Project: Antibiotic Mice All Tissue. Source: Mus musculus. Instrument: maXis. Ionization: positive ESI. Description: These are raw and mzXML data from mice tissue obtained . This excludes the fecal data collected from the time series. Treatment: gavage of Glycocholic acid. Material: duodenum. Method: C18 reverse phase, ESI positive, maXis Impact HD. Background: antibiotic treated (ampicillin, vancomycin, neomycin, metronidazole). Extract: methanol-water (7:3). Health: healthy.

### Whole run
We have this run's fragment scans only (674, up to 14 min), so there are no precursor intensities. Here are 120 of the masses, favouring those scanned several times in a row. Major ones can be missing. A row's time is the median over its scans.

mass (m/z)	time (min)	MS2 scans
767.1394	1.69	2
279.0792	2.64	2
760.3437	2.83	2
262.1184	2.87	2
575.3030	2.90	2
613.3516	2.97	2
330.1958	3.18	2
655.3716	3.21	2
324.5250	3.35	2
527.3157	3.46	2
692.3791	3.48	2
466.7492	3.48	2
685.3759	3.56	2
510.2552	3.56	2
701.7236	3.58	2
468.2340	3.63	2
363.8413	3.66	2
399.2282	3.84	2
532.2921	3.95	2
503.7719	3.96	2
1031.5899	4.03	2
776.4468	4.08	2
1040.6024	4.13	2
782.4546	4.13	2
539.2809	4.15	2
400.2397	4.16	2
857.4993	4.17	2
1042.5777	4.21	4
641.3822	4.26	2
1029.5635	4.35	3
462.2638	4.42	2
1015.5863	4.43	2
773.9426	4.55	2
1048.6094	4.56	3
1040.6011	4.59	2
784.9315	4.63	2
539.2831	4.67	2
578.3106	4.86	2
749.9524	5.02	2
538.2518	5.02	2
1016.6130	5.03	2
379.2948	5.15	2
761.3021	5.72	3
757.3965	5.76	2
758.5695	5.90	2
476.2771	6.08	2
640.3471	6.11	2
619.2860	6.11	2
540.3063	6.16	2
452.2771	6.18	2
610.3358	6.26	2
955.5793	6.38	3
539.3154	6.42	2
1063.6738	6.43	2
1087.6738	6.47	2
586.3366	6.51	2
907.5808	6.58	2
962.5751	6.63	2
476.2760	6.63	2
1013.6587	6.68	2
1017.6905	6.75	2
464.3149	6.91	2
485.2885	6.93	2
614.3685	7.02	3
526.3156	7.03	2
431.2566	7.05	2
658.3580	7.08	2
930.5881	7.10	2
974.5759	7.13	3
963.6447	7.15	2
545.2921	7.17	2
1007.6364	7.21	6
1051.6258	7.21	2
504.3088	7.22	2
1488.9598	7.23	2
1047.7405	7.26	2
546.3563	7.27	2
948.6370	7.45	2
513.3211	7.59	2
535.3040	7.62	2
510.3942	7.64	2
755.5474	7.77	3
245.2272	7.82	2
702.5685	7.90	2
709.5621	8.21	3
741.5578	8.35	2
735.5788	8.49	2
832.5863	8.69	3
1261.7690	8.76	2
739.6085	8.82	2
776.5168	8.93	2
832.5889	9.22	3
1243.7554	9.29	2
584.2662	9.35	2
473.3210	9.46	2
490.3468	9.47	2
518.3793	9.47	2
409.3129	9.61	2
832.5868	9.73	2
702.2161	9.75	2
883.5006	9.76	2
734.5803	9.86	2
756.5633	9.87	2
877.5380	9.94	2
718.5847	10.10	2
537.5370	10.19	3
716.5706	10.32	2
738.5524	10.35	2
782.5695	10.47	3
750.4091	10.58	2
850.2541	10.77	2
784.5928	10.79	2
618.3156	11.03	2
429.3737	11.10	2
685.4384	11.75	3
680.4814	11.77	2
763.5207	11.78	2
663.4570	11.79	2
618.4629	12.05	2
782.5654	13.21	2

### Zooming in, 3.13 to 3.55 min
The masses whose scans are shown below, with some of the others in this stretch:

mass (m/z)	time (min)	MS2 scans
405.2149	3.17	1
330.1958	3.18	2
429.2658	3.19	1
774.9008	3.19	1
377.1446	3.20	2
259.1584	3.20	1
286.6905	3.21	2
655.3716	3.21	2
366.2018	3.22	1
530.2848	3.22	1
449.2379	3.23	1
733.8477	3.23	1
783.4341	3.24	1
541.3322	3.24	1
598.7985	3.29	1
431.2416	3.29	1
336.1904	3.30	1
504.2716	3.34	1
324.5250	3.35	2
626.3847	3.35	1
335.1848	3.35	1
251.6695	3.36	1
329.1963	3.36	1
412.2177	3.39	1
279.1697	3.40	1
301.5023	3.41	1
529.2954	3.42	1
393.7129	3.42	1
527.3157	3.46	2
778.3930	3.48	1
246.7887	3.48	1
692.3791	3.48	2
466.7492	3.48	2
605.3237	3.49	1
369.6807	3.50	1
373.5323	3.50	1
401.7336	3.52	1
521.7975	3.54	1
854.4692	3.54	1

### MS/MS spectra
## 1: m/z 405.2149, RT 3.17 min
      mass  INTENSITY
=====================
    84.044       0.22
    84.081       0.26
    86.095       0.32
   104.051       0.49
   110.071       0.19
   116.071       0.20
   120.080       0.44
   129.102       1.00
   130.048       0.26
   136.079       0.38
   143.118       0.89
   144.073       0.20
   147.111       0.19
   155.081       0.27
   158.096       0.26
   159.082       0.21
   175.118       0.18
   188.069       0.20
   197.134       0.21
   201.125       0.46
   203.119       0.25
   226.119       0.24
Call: Low-mass fragments fit 116.071 C5H10NO2+, 86.095 C5H12N+, 84.081 C5H10N+.

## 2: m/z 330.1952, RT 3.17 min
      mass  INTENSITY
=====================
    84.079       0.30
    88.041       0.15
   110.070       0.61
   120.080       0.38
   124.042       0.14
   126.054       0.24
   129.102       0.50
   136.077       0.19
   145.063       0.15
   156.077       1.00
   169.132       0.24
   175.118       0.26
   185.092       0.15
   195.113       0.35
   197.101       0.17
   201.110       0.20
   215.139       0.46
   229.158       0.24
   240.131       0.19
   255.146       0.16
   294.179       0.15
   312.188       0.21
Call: Low-mass fragments fit 88.041 C3H6NO2+, 84.079 C5H10N+.

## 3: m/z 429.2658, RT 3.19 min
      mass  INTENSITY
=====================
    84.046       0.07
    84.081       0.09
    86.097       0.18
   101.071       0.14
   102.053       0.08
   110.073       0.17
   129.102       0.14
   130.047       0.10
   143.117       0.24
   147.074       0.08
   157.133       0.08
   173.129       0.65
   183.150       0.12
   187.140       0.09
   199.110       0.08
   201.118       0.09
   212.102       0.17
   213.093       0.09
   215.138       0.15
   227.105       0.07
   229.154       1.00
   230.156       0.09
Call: Ion formula probably C20H37N4O6+. A better scan would help confirm this.
Peaks: 84.046 = C4H6NO+; 84.081 = C5H10N+; 86.097 = C5H12N+; 101.071 = C4H9N2O+; 129.102 = C6H13N2O+; 143.117 = C7H15N2O+; 157.133 = C8H17N2O+; 173.129 = C8H17N2O2+; 183.150 = C10H19N2O+; 212.102 = C9H14N3O3+; 213.093 = C14H13O2+; 215.138 = C10H19N2O3+; 229.154 = C11H21N2O3+

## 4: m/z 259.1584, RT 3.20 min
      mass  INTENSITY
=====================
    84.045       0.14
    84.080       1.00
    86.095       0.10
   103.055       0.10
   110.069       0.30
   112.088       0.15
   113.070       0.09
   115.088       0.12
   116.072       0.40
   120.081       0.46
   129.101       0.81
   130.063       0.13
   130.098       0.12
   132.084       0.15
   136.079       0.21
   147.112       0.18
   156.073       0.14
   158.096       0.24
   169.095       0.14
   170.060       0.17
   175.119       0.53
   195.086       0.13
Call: Low-mass fragments fit 115.088 C5H11N2O+, 86.095 C5H12N+, 84.080 C5H10N+, 84.045 C4H6NO+.

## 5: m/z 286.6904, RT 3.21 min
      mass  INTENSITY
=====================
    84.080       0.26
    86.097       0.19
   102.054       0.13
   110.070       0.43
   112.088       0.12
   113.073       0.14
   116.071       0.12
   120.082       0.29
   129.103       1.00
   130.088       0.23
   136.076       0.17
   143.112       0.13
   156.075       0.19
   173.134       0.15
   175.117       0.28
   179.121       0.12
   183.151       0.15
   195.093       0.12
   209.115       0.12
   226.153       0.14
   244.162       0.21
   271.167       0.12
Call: Low-mass fragments fit 86.097 C5H12N+, 84.080 C5H10N+.

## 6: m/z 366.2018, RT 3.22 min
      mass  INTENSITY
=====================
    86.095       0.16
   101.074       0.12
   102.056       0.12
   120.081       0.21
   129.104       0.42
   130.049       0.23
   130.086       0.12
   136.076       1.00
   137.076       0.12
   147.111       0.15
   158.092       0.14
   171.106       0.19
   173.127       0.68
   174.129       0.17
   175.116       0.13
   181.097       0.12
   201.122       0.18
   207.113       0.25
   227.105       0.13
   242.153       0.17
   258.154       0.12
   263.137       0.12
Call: Ion formula probably C18H28N3O5+.
Ranked candidates for C18H27N3O5 [M+H]+: Tyr-Ala-Ile, CCC(C)C(NC(=O)C(C)NC(=O)C(N)Cc1ccc(O)cc1)C(=O)O (0.04); Ala-Tyr-Ile, CCC(C)C(NC(=O)C(Cc1ccc(O)cc1)NC(=O)C(C)N)C(=O)O (0.04); CNCC(=O)NC(Cc1ccc(O)cc1)C(=O)NC(CC(C)C)C(=O)O (in silico) (0.03); other (0.89)
Peaks: 86.095 = C5H12N+; 102.056 = C4H8NO2+; 120.081 = C8H10N+; 129.104 = C6H13N2O+; 130.049 = C5H8NO3+; 130.086 = C6H12NO2+; 136.076 = C8H10NO+; 147.111 = C6H15N2O2+; 158.092 = C6H12N3O2+; 173.127 = C8H17N2O2+ (C10H11NO3 lost); 181.097 = C9H13N2O2+ (C9H15NO3 lost); 201.122 = C9H17N2O3+ (C9H11NO2 lost); 207.113 = C11H15N2O2+ (C7H13NO3 lost); 242.153 = C16H20NO+ (C2H8N2O4 lost); 263.137 = C14H19N2O3+ (C4H9NO2 lost)

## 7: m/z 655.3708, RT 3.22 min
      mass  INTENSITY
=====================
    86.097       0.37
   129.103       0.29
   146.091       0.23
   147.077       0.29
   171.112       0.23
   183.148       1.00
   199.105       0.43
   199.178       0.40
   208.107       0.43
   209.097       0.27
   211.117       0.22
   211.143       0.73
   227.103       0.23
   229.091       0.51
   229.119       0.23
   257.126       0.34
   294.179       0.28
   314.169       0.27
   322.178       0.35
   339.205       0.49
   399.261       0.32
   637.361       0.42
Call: Tentative formulas, best first: C35H51N4O8+ 0.14. Neutral losses: H2O to 637.361. Low-mass fragments fit 146.091 C5H12N3O2+, 86.097 C5H12N+.

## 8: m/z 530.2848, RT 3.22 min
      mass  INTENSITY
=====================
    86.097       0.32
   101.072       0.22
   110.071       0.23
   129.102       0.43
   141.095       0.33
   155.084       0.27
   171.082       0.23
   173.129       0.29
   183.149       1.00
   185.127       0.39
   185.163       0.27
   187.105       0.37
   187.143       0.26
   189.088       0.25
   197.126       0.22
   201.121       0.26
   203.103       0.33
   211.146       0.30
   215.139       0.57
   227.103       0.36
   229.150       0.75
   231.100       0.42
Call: Ion formula probably C23H40N5O9+. A better scan would help confirm this.
Peaks: 86.097 = C5H12N+; 101.072 = C4H9N2O+; 110.071 = C5H8N3+; 129.102 = C6H13N2O+; 155.084 = C12H11+; 171.082 = C12H11O+; 173.129 = C8H17N2O2+; 183.149 = C10H19N2O+; 187.143 = C9H19N2O2+; 189.088 = C7H13N2O4+; 203.103 = C8H15N2O4+; 215.139 = C10H19N2O3+; 227.103 = C10H15N2O4+

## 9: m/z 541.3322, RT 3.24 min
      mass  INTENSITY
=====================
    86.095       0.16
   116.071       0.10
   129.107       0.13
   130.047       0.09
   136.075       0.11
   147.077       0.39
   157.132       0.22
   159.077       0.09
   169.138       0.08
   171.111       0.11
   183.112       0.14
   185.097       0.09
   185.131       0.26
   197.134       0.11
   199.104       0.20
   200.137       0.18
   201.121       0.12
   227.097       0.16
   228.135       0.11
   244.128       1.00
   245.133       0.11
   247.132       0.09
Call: Low-mass fragments fit 116.071 C5H10NO2+, 86.095 C5H12N+.

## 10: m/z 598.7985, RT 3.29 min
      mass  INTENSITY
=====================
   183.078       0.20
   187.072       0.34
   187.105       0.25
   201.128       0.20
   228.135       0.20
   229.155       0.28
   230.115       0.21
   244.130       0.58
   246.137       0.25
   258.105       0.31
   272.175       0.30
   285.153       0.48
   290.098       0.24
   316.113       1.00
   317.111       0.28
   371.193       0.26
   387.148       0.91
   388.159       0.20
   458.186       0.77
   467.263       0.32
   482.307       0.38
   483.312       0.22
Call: Unassigned.

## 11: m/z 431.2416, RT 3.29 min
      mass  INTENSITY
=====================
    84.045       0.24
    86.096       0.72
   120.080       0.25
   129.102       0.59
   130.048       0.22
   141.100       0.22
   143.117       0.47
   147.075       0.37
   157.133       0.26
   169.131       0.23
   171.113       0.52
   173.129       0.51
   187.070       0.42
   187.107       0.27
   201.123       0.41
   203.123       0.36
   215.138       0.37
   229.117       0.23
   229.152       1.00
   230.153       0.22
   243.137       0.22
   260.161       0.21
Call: Low-mass fragments fit 86.096 C5H12N+, 84.045 C4H6NO+.

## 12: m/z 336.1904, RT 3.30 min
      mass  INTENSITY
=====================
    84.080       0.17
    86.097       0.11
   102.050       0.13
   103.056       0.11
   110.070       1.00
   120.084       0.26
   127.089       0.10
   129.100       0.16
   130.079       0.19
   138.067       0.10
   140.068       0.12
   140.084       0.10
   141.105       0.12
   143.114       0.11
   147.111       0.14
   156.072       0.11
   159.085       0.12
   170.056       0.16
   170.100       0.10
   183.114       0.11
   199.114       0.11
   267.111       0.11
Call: Ion C17H26N3O4+, likely [M+H]+ of C17H25N3O4; structure open. A better scan would help confirm this.
Ranked candidates for C17H25N3O4 [M+H]+: Val-Ala-Phe, CC(NC(=O)C(N)C(C)C)C(=O)NC(Cc1ccccc1)C(=O)O (0.07); Gly-Leu-Phe, CC(C)CC(NC(=O)CN)C(=O)NC(Cc1ccccc1)C(=O)O (0.05); Phe-Gly-Leu, CC(C)CC(NC(=O)CNC(=O)C(N)Cc1ccccc1)C(=O)O (0.03); other (0.85)
Peaks: 84.080 = C5H10N+; 86.097 = C5H12N+; 110.070 = C5H8N3+; 138.067 = C6H8N3O+ (C11H18O3 lost); 147.111 = C6H15N2O2+ (C11H11NO2 lost); 170.056 = C6H8N3O3+ (C11H18O lost); 183.114 = C9H15N2O2+ (C8H11NO2 lost)

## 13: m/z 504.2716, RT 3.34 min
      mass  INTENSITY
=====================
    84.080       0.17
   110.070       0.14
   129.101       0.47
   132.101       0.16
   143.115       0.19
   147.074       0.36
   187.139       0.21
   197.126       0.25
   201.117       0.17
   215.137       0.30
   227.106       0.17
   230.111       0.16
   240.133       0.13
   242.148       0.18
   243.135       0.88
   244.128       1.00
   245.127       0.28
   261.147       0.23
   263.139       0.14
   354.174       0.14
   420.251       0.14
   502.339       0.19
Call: Low-mass fragments fit 84.080 C5H10N+.

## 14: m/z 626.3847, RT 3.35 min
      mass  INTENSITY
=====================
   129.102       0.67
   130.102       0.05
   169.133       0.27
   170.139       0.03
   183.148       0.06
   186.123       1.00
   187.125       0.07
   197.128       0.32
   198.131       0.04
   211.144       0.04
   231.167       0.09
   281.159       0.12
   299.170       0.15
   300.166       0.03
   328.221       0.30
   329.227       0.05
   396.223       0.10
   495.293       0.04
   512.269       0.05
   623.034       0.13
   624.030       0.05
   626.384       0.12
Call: Ion C29H52N7O8+, likely [M+H]+ of C29H51N7O8; structure open.
Peaks: 129.102 = C6H13N2O+; 169.133 = C9H17N2O+; 186.123 = C8H16N3O2+; 197.128 = C10H17N2O2+; 512.269 = C23H38N5O8+ (C6H14N2 lost); 626.384 = precursor

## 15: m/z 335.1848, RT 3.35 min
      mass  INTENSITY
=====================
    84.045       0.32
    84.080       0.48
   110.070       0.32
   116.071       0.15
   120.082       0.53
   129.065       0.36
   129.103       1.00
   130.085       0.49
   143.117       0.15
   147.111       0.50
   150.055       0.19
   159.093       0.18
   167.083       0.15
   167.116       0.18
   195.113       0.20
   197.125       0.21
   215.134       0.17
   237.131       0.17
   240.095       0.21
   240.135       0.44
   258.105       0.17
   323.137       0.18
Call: Low-mass fragments fit 116.071 C5H10NO2+, 84.080 C5H10N+.

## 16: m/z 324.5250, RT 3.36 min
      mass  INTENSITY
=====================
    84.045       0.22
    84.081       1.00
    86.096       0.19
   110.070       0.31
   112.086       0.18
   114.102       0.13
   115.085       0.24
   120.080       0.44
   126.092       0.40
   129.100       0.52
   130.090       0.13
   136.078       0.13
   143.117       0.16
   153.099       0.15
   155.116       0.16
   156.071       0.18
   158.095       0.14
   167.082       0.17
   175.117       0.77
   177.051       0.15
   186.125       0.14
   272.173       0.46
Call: Low-mass fragments fit 115.085 C5H11N2O+, 86.096 C5H12N+, 84.081 C5H10N+, 84.045 C4H6NO+.

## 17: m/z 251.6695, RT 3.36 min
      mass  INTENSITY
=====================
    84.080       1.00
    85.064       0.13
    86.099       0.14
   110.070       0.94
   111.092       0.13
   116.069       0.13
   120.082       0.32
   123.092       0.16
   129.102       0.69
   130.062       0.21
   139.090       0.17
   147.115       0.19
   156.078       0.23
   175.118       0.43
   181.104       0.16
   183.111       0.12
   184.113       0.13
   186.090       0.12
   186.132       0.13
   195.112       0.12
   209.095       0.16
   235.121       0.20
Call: No confident match or formula.

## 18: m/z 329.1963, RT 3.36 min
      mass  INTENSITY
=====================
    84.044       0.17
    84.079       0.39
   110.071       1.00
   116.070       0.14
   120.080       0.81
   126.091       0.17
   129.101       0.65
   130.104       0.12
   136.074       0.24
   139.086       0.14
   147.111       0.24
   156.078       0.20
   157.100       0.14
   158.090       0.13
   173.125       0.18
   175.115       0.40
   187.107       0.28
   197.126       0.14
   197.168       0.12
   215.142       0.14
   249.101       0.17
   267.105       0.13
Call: Low-mass fragments fit 147.111 C6H15N2O2+, 116.070 C5H10NO2+, 84.079 C5H10N+.

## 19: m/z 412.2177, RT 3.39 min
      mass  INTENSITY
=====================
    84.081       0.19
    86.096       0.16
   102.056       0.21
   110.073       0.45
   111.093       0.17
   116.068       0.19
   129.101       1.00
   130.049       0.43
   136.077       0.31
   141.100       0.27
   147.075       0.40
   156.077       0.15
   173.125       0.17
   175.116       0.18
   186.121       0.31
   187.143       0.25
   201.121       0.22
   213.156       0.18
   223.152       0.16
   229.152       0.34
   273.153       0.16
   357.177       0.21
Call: Low-mass fragments fit 111.093 C6H11N2+, 102.056 C4H8NO2+, 86.096 C5H12N+, 84.081 C5H10N+.

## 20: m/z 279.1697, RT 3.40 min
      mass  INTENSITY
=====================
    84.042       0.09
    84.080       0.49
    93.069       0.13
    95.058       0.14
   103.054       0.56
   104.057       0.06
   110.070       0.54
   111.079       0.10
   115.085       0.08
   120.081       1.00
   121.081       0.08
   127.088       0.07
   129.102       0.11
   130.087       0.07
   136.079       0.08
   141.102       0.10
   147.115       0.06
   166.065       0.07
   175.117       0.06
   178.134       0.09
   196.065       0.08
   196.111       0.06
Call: Ion C15H23N2O3+, likely [M+H]+ of C15H22N2O3; structure open. Likely class: Carboxylic acids and derivatives.
Peaks: 84.080 = C5H10N+ (C10H13NO3 lost); 93.069 = C7H9+ (C8H14N2O3 lost); 103.054 = C8H7+ (C7H16N2O3 lost); 111.079 = C7H11O+ (C8H12N2O2 lost); 115.085 = C5H11N2O+ (C10H12O2 lost); 120.081 = C8H10N+ (C7H13NO3 lost); 127.088 = C6H11N2O+ (C9H12O2 lost); 129.102 = C6H13N2O+ (C9H10O2 lost); 130.087 = C6H12NO2+ (C9H11NO lost); 141.102 = C7H13N2O+ (C8H10O2 lost); 166.065 = C12H8N+; 196.111 = C14H14N+

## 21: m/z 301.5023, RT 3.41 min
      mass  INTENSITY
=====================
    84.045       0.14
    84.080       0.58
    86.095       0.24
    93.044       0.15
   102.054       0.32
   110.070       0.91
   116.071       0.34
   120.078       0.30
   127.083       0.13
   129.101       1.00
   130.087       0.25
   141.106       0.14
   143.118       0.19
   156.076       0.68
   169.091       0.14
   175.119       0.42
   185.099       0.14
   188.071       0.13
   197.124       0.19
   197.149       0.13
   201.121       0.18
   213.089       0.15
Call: Low-mass fragments fit 86.095 C5H12N+, 84.080 C5H10N+.

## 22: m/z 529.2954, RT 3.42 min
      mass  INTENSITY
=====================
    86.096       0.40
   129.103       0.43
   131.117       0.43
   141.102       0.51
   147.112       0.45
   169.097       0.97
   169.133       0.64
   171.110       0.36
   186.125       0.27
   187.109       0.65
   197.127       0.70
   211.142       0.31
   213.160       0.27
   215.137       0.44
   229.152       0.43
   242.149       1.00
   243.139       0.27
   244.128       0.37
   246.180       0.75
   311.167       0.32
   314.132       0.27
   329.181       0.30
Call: Low-mass fragments fit 86.096 C5H12N+.

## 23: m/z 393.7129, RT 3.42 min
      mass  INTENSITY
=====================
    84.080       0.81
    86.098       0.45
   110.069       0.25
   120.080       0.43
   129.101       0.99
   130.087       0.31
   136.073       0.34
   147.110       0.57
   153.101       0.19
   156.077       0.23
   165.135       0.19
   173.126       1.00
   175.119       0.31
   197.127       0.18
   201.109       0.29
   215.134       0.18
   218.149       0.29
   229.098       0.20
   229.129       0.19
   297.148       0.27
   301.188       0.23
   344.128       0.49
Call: Low-mass fragments fit 86.098 C5H12N+, 84.080 C5H10N+.

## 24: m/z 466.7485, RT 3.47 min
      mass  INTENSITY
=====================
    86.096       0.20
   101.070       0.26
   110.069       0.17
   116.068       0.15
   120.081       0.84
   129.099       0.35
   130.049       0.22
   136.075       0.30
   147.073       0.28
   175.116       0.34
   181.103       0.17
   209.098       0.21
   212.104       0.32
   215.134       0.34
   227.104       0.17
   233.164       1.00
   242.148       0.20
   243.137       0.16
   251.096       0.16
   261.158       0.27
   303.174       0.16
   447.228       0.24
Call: Low-mass fragments fit 101.070 C4H9N2O+, 86.096 C5H12N+.

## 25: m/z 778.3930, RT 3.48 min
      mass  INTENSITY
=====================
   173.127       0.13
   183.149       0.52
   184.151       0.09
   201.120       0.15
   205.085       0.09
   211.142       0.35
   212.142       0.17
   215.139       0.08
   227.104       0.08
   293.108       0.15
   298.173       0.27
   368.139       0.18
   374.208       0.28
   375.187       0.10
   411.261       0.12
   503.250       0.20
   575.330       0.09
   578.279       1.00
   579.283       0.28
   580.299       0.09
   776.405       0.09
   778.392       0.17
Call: Ion C36H56N7O12+, likely [M+H]+ of C36H55N7O12; structure open. Likely class: Polypeptides.
Peaks: 183.149 = C10H19N2O+; 212.142 = C15H18N+; 215.139 = C10H19N2O3+; 778.392 = precursor

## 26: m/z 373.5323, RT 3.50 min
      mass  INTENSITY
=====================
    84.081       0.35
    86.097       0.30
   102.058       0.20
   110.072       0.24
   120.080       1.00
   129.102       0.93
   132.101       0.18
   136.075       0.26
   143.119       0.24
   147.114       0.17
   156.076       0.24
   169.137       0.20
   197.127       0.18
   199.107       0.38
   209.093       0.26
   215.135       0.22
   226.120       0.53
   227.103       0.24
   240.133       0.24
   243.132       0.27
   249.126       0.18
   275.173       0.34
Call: Low-mass fragments fit 86.097 C5H12N+, 84.081 C5H10N+.

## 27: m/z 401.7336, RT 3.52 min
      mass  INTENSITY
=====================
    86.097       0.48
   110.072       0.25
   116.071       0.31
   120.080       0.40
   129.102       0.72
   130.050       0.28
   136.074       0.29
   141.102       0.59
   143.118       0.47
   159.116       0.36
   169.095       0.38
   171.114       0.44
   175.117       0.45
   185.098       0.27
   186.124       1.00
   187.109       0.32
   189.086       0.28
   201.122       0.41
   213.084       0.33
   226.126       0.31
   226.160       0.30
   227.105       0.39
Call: Low-mass fragments fit 116.071 C5H10NO2+, 86.097 C5H12N+.

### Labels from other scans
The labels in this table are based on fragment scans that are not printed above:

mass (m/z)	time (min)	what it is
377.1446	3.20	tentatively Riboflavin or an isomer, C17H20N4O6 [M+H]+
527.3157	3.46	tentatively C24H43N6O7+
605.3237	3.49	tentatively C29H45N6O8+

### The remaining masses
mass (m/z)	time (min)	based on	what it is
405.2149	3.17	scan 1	no label
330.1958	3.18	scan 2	no label
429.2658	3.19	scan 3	tentatively C20H37N4O6+
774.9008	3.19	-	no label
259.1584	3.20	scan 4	no label
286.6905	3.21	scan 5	no label
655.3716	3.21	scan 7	no label
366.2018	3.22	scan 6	tentatively C18H28N3O5+
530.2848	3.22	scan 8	tentatively C23H40N5O9+
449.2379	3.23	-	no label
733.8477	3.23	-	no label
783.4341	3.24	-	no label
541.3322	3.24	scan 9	no label
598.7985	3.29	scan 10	no label
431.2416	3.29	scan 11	no label
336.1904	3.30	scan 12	probably C17H25N3O4 [M+H]+
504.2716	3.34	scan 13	no label
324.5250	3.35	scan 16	no label
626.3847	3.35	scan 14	probably C29H51N7O8 [M+H]+
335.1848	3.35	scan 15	no label
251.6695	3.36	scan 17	no label
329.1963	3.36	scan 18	no label
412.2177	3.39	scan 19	no label
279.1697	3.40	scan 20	probably C15H22N2O3 [M+H]+
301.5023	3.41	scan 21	no label
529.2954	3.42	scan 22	no label
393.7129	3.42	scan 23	no label
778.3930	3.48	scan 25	probably C36H55N7O12 [M+H]+
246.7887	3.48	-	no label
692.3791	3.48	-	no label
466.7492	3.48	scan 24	no label
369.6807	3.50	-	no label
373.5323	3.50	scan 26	no label
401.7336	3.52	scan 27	no label
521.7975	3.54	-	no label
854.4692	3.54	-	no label